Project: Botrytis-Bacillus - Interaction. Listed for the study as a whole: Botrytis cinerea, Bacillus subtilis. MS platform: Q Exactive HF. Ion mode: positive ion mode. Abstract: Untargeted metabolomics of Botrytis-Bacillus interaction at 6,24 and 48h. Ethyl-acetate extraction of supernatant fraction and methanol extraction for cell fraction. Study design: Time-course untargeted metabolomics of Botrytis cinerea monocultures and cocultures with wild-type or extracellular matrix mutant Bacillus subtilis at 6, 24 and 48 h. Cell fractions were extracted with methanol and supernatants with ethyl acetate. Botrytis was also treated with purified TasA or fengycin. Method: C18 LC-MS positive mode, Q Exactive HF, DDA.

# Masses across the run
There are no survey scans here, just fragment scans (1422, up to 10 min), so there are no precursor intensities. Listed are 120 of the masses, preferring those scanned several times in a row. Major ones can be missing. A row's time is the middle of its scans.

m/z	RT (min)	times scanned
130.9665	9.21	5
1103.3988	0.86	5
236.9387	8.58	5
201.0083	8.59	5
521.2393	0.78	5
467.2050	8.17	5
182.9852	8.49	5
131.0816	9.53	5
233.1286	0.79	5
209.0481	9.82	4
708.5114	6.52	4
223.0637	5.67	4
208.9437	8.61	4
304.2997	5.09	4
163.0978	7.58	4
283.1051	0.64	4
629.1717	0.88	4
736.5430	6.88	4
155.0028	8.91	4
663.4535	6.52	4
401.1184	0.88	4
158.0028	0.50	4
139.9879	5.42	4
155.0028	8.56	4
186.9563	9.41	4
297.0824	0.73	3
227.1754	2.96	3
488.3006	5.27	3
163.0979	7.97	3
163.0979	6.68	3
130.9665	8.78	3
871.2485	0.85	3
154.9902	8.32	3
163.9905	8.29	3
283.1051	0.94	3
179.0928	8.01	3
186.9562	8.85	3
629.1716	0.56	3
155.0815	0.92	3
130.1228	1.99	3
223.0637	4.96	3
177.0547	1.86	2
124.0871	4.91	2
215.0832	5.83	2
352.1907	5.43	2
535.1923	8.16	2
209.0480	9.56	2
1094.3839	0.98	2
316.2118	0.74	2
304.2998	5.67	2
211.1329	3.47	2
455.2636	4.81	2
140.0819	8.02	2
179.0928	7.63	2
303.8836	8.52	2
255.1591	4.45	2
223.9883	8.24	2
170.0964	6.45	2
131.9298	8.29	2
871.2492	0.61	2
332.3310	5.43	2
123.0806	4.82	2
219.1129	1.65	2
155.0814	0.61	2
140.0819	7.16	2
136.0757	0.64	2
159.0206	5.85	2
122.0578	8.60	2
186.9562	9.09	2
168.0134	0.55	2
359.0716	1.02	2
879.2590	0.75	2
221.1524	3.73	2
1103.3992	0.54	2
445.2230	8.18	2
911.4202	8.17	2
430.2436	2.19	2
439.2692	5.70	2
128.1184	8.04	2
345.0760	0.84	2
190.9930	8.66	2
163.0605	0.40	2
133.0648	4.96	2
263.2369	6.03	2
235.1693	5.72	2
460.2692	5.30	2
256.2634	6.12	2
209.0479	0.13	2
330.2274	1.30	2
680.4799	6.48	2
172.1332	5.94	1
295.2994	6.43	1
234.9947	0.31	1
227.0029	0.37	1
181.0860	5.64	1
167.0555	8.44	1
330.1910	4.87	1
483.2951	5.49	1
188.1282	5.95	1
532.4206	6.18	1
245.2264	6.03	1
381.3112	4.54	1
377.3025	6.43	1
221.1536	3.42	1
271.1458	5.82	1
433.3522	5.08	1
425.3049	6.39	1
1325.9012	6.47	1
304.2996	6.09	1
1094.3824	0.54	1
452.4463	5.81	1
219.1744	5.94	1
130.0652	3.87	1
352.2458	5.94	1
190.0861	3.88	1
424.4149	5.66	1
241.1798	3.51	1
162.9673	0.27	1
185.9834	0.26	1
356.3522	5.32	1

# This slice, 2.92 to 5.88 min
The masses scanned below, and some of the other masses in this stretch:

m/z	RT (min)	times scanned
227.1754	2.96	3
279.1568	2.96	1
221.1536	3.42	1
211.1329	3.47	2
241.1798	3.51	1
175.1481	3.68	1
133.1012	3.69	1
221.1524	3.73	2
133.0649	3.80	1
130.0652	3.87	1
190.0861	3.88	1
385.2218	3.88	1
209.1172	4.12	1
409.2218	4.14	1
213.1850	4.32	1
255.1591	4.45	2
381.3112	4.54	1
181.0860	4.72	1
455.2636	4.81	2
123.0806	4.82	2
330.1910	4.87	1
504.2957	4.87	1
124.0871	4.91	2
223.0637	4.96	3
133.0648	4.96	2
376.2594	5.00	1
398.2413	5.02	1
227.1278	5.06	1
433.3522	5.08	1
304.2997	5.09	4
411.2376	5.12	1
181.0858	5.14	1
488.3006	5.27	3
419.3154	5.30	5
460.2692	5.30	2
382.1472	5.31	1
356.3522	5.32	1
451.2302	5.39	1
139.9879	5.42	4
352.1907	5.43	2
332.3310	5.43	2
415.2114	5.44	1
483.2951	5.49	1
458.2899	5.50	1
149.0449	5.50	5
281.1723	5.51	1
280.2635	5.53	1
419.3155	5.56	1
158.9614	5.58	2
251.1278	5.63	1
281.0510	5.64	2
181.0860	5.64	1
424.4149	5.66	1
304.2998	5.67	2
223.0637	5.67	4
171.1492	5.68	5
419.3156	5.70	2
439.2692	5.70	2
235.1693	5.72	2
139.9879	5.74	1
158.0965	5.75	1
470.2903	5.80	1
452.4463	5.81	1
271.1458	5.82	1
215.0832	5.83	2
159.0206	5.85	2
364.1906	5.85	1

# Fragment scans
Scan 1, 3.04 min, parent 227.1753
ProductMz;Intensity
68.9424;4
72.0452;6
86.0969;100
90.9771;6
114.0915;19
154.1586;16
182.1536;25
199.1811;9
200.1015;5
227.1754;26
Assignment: Losses from the precursor: CH3NO to 182.1536. Assigned ions: 182.1536 C11H20NO+, 114.0915 C6H12NO+, 86.0969 C5H12N+. [M+H]+ of C12H22N2O2; a weak lead is Cyclo(L-leucyl-leucyl), CC(C)CC1NC(=O)C(CC(C)C)NC1=O or something close to it. (p = 0.50) Class: Carboxylic acids and derivatives.

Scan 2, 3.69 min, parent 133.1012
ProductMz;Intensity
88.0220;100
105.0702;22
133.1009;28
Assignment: Losses from the precursor: C2H4 to 105.0702. Composition C10H13+; not identified further. A better scan would help confirm this. Some main peaks are unassigned, so the spectrum may be mixed.

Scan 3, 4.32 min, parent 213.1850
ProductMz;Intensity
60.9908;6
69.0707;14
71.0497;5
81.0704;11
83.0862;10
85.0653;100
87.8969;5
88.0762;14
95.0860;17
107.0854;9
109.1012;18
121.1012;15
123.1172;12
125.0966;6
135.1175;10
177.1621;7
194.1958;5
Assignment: Ion C13H25O2+, likely [M+H]+ of C13H24O2; structure open. (p = 0.83).
Structure candidates for C13H24O2 [M+H]+, most likely first:
CCCCC(=O)CCCCCCC(C)=O (in silico): 0.07
something else: 0.93

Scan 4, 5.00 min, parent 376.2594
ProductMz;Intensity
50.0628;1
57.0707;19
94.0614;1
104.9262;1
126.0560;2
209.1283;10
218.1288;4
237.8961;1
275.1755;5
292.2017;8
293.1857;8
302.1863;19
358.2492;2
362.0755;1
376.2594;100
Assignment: Peaks explained: 302.1863 C17H24N3O2+, 293.1857 C16H25N2O3+, 209.1283 C11H17N2O2+, 57.0707 C4H9+. [M+H]+ of C21H33N3O3, probably CC(C)(C)C(=O)Nc1cc(NC(=O)C(C)(C)C)cc(NC(=O)C(C)(C)C)c1. (p = 0.74).
Structure candidates for C21H33N3O3 [M+H]+, most likely first:
CC(C)(C)C(=O)Nc1cc(NC(=O)C(C)(C)C)cc(NC(=O)C(C)(C)C)c1: 0.74
something else: 0.26

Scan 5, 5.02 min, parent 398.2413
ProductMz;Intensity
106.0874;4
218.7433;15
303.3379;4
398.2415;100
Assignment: Appears at about the same time as scan 4, and the two masses fit one molecule, C21H33N3O3, as [M+H]+ there and [M+Na]+ here. The ion is then C21H33N3NaO3+.

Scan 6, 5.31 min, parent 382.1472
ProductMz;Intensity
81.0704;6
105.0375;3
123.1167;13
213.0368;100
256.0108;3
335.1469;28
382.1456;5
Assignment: Ion formula probably C16H25NNaO8+. (p = 0.64)

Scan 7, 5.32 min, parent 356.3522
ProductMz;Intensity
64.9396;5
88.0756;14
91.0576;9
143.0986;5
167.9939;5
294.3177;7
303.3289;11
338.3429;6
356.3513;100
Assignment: Losses from the precursor: H2O to 338.3429. Composition C22H46NO2+; not identified further.

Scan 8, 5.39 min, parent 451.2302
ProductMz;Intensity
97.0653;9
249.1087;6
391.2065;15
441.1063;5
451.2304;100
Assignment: Ion formula probably C22H36NaO8+.

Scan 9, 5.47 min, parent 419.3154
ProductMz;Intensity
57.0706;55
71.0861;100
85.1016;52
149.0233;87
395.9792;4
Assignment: Ion C26H43O4+, likely [M+H]+ of C26H42O4; structure open. (p = 0.98) Class: Benzene and substituted derivatives.

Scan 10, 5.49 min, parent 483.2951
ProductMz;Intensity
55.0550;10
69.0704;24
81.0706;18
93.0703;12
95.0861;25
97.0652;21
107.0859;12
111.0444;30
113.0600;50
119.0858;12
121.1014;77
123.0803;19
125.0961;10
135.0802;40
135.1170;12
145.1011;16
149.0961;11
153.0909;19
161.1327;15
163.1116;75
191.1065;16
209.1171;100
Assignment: Fragments: 209.1171 C12H17O3+, 163.1116 C11H15O+, 121.1014 C9H13+, 113.0600 C6H9O2+. Ion C26H43O8+, likely [M+H]+ of C26H42O8; structure open. (p = 0.72)

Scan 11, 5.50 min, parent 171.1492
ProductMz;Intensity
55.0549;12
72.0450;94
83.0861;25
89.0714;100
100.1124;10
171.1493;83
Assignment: Ion C9H19N2O+, likely [M+H]+ of C9H18N2O; structure open. (p = 0.90).
Structure candidates for C9H18N2O [M+H]+, most likely first:
3-Cyclohexyl-1,1-dimethylurea, CN(C)C(=O)NC1CCCCC1: 0.28
something else: 0.72

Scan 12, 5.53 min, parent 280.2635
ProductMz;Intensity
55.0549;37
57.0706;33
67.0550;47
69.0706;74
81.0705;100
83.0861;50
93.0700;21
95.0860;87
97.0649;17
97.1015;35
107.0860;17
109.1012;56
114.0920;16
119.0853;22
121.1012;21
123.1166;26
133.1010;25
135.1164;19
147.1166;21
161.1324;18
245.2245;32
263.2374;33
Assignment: Losses from the precursor: NH3 to 263.2374. A weak lead: FA 18:2 amide, C18H33NO, [M+H]+. (p = 0.66)

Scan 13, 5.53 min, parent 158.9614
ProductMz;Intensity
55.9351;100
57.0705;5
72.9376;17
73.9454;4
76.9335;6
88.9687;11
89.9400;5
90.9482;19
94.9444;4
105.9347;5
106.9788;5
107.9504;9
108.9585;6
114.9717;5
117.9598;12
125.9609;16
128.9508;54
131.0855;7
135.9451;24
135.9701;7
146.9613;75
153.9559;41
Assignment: Reads as salt cluster ion. (p = 0.80)

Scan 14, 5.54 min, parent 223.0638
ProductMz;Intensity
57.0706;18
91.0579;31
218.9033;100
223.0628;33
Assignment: Reads as metal adduct ion. A better scan would help confirm this. (p = 0.82)

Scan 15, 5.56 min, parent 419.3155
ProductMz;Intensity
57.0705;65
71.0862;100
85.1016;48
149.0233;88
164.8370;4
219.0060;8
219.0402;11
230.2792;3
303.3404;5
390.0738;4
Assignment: Assigned product ions: 149.0233 C8H5O3+, 85.1016 C6H13+, 71.0862 C5H11+, 57.0705 C4H9+. Ion C26H43O4+, likely [M+H]+ of C26H42O4; structure open. (p = 0.97) Class: Benzene and substituted derivatives.

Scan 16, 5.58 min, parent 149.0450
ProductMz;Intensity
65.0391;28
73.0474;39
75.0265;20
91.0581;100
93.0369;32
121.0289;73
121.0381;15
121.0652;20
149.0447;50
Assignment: No confident match or formula.

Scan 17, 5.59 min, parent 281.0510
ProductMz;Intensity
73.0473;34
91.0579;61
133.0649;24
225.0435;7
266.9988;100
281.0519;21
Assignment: Reads as siloxane background ion. (p = 0.95)

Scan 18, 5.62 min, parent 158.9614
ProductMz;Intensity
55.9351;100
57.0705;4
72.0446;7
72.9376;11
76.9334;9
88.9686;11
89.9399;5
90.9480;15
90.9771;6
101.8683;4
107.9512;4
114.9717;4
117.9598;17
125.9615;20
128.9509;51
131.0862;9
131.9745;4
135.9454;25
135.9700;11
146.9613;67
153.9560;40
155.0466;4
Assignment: Reads as salt cluster ion. (p = 0.80)

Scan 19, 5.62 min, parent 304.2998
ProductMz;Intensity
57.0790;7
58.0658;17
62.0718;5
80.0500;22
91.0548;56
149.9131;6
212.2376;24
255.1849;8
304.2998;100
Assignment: [M]+ of C21H38N; a weak lead is Benzododecinium, CCCCCCCCCCCC[N+](C)(C)Cc1ccccc1 or something close to it. (p = 0.67)

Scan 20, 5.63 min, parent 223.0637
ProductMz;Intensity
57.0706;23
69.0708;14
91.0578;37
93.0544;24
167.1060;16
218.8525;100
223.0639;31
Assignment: Reads as metal adduct ion. A better scan would help confirm this. (p = 0.82)

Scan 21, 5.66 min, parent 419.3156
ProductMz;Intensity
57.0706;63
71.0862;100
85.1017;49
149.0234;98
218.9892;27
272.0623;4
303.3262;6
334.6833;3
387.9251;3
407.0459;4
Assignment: Assigned product ions: 149.0234 C8H5O3+, 71.0862 C5H11+, 57.0706 C4H9+. Ion C26H43O4+, likely [M+H]+ of C26H42O4; structure open. (p = 0.97)

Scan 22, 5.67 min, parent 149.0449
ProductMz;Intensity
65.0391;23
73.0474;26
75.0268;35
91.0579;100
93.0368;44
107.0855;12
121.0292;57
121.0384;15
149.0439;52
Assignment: Unassigned.

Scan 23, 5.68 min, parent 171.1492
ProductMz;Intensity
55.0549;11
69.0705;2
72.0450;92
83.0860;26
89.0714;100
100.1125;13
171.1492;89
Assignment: Assigned ions: 100.1125 C6H14N+, 89.0714 C3H9N2O+, 83.0860 C6H11+, 72.0450 C3H6NO+. Ion C9H19N2O+, likely [M+H]+ of C9H18N2O; structure open. (p = 0.90).
Structure candidates for C9H18N2O [M+H]+, most likely first:
3-Cyclohexyl-1,1-dimethylurea, CN(C)C(=O)NC1CCCCC1: 0.28
something else: 0.72

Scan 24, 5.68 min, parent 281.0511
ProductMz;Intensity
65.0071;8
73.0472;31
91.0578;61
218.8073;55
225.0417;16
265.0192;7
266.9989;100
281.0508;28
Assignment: Reads as siloxane background ion. (p = 0.95)

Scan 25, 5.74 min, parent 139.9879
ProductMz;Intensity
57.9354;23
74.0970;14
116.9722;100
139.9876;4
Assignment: Reads as inorganic or metal-containing ion. A better scan would help confirm this. (p = 0.78)

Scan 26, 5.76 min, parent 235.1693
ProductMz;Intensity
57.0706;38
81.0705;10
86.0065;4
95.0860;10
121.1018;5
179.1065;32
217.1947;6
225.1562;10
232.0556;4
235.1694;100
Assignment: Losses from the precursor: C4H8 to 179.1065. [M+H]+ of C15H22O2, probably 3,5-Ditert-butyl-4-hydroxybenzaldehyde, CC(C)(C)c1cc(C=O)cc(C(C)(C)C)c1O. (p = 0.83).
Structure candidates for C15H22O2 [M+H]+, most likely first:
3,5-Ditert-butyl-4-hydroxybenzaldehyde, CC(C)(C)c1cc(C=O)cc(C(C)(C)C)c1O: 0.83
3,5-Di-tert-butylsalicylaldehyde, CC(C)(C)c1cc(C=O)c(O)c(C(C)(C)C)c1: 0.06
something else: 0.11

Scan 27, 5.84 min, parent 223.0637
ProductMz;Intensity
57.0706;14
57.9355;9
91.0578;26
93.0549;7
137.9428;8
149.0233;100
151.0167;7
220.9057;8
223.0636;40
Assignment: Fragments with one fitting formula: 93.0549 C3H9O3+.

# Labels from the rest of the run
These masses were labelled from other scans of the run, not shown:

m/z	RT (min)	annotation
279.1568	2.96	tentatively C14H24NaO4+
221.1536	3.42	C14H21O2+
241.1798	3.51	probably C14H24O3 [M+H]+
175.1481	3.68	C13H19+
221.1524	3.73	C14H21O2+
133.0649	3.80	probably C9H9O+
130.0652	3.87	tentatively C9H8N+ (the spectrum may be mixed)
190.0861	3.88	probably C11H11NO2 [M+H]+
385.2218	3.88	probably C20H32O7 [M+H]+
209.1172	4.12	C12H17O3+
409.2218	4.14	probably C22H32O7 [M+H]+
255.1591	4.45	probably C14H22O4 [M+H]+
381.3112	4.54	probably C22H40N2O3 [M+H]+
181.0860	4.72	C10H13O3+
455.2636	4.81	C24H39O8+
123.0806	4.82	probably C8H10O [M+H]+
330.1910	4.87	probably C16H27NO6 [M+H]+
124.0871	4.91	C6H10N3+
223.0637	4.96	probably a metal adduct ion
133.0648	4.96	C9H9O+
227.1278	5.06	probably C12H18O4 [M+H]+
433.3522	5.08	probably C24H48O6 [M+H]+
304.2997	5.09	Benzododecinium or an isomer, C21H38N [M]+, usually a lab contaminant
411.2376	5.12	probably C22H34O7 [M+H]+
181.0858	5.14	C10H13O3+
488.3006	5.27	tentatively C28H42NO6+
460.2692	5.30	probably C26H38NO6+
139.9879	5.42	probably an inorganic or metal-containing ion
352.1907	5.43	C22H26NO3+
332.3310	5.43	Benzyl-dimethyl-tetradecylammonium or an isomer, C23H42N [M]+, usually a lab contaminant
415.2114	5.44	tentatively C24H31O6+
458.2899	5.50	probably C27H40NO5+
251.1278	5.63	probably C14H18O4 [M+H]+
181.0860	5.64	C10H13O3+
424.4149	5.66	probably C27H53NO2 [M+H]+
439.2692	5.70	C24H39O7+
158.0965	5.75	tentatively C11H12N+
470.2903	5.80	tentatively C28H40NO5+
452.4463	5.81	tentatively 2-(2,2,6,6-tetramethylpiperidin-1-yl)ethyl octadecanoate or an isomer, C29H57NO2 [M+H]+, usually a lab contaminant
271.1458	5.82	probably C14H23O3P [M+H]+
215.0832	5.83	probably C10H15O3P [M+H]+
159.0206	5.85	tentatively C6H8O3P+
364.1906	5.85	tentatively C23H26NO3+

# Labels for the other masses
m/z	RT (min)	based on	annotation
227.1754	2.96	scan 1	tentatively Cyclo(L-leucyl-leucyl) or an isomer, C12H22N2O2 [M+H]+
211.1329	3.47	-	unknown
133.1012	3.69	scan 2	probably C10H13+ (the spectrum may be mixed)
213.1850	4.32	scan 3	probably C13H24O2 [M+H]+
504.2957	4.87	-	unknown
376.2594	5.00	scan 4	likely CC(C)(C)C(=O)Nc1cc(NC(=O)C(C)(C)C)cc(NC(=O)C(C)(C)C)c1, C21H33N3O3 [M+H]+, usually a lab contaminant
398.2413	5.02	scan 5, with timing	probably [M+Na]+ of the molecule that gives 376.2594 (C21H33N3O3), usually a lab contaminant
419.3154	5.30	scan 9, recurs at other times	probably C26H42O4 [M+H]+ (perhaps background, or a peak's tail)
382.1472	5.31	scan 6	tentatively C16H25NNaO8+
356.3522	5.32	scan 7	probably C22H46NO2+
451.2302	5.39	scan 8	tentatively C22H36NaO8+
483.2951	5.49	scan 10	probably C26H42O8 [M+H]+
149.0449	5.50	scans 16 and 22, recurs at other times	unknown (perhaps background, or a peak's tail)
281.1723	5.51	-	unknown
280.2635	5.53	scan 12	tentatively FA 18:2 amide, C18H33NO [M+H]+
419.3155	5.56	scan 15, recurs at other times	probably C26H42O4 [M+H]+ (perhaps background, or a peak's tail)
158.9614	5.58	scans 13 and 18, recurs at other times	probably a salt cluster ion (perhaps background, or a peak's tail)
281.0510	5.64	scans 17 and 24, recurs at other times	probably a siloxane background ion (perhaps background, or a peak's tail)
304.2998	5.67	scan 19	tentatively Benzododecinium or an isomer, C21H38N [M]+, usually a lab contaminant
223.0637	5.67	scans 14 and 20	probably a metal adduct ion
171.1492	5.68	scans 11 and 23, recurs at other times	probably C9H18N2O [M+H]+ (perhaps background, or a peak's tail)
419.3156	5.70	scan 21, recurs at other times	probably C26H42O4 [M+H]+ (perhaps background, or a peak's tail)
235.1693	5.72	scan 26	likely 3,5-Ditert-butyl-4-hydroxybenzaldehyde, C15H22O2 [M+H]+, usually a lab contaminant
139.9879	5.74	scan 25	probably an inorganic or metal-containing ion

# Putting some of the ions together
- At 5.00 min, 2 masses probably come from one molecule, likely CC(C)(C)C(=O)Nc1cc(NC(=O)C(C)(C)C)cc(NC(=O)C(C)(C)C)c1 (C21H33N3O3), usually a lab contaminant: 376.2594 [M+H]+ and 398.2413 [M+Na]+.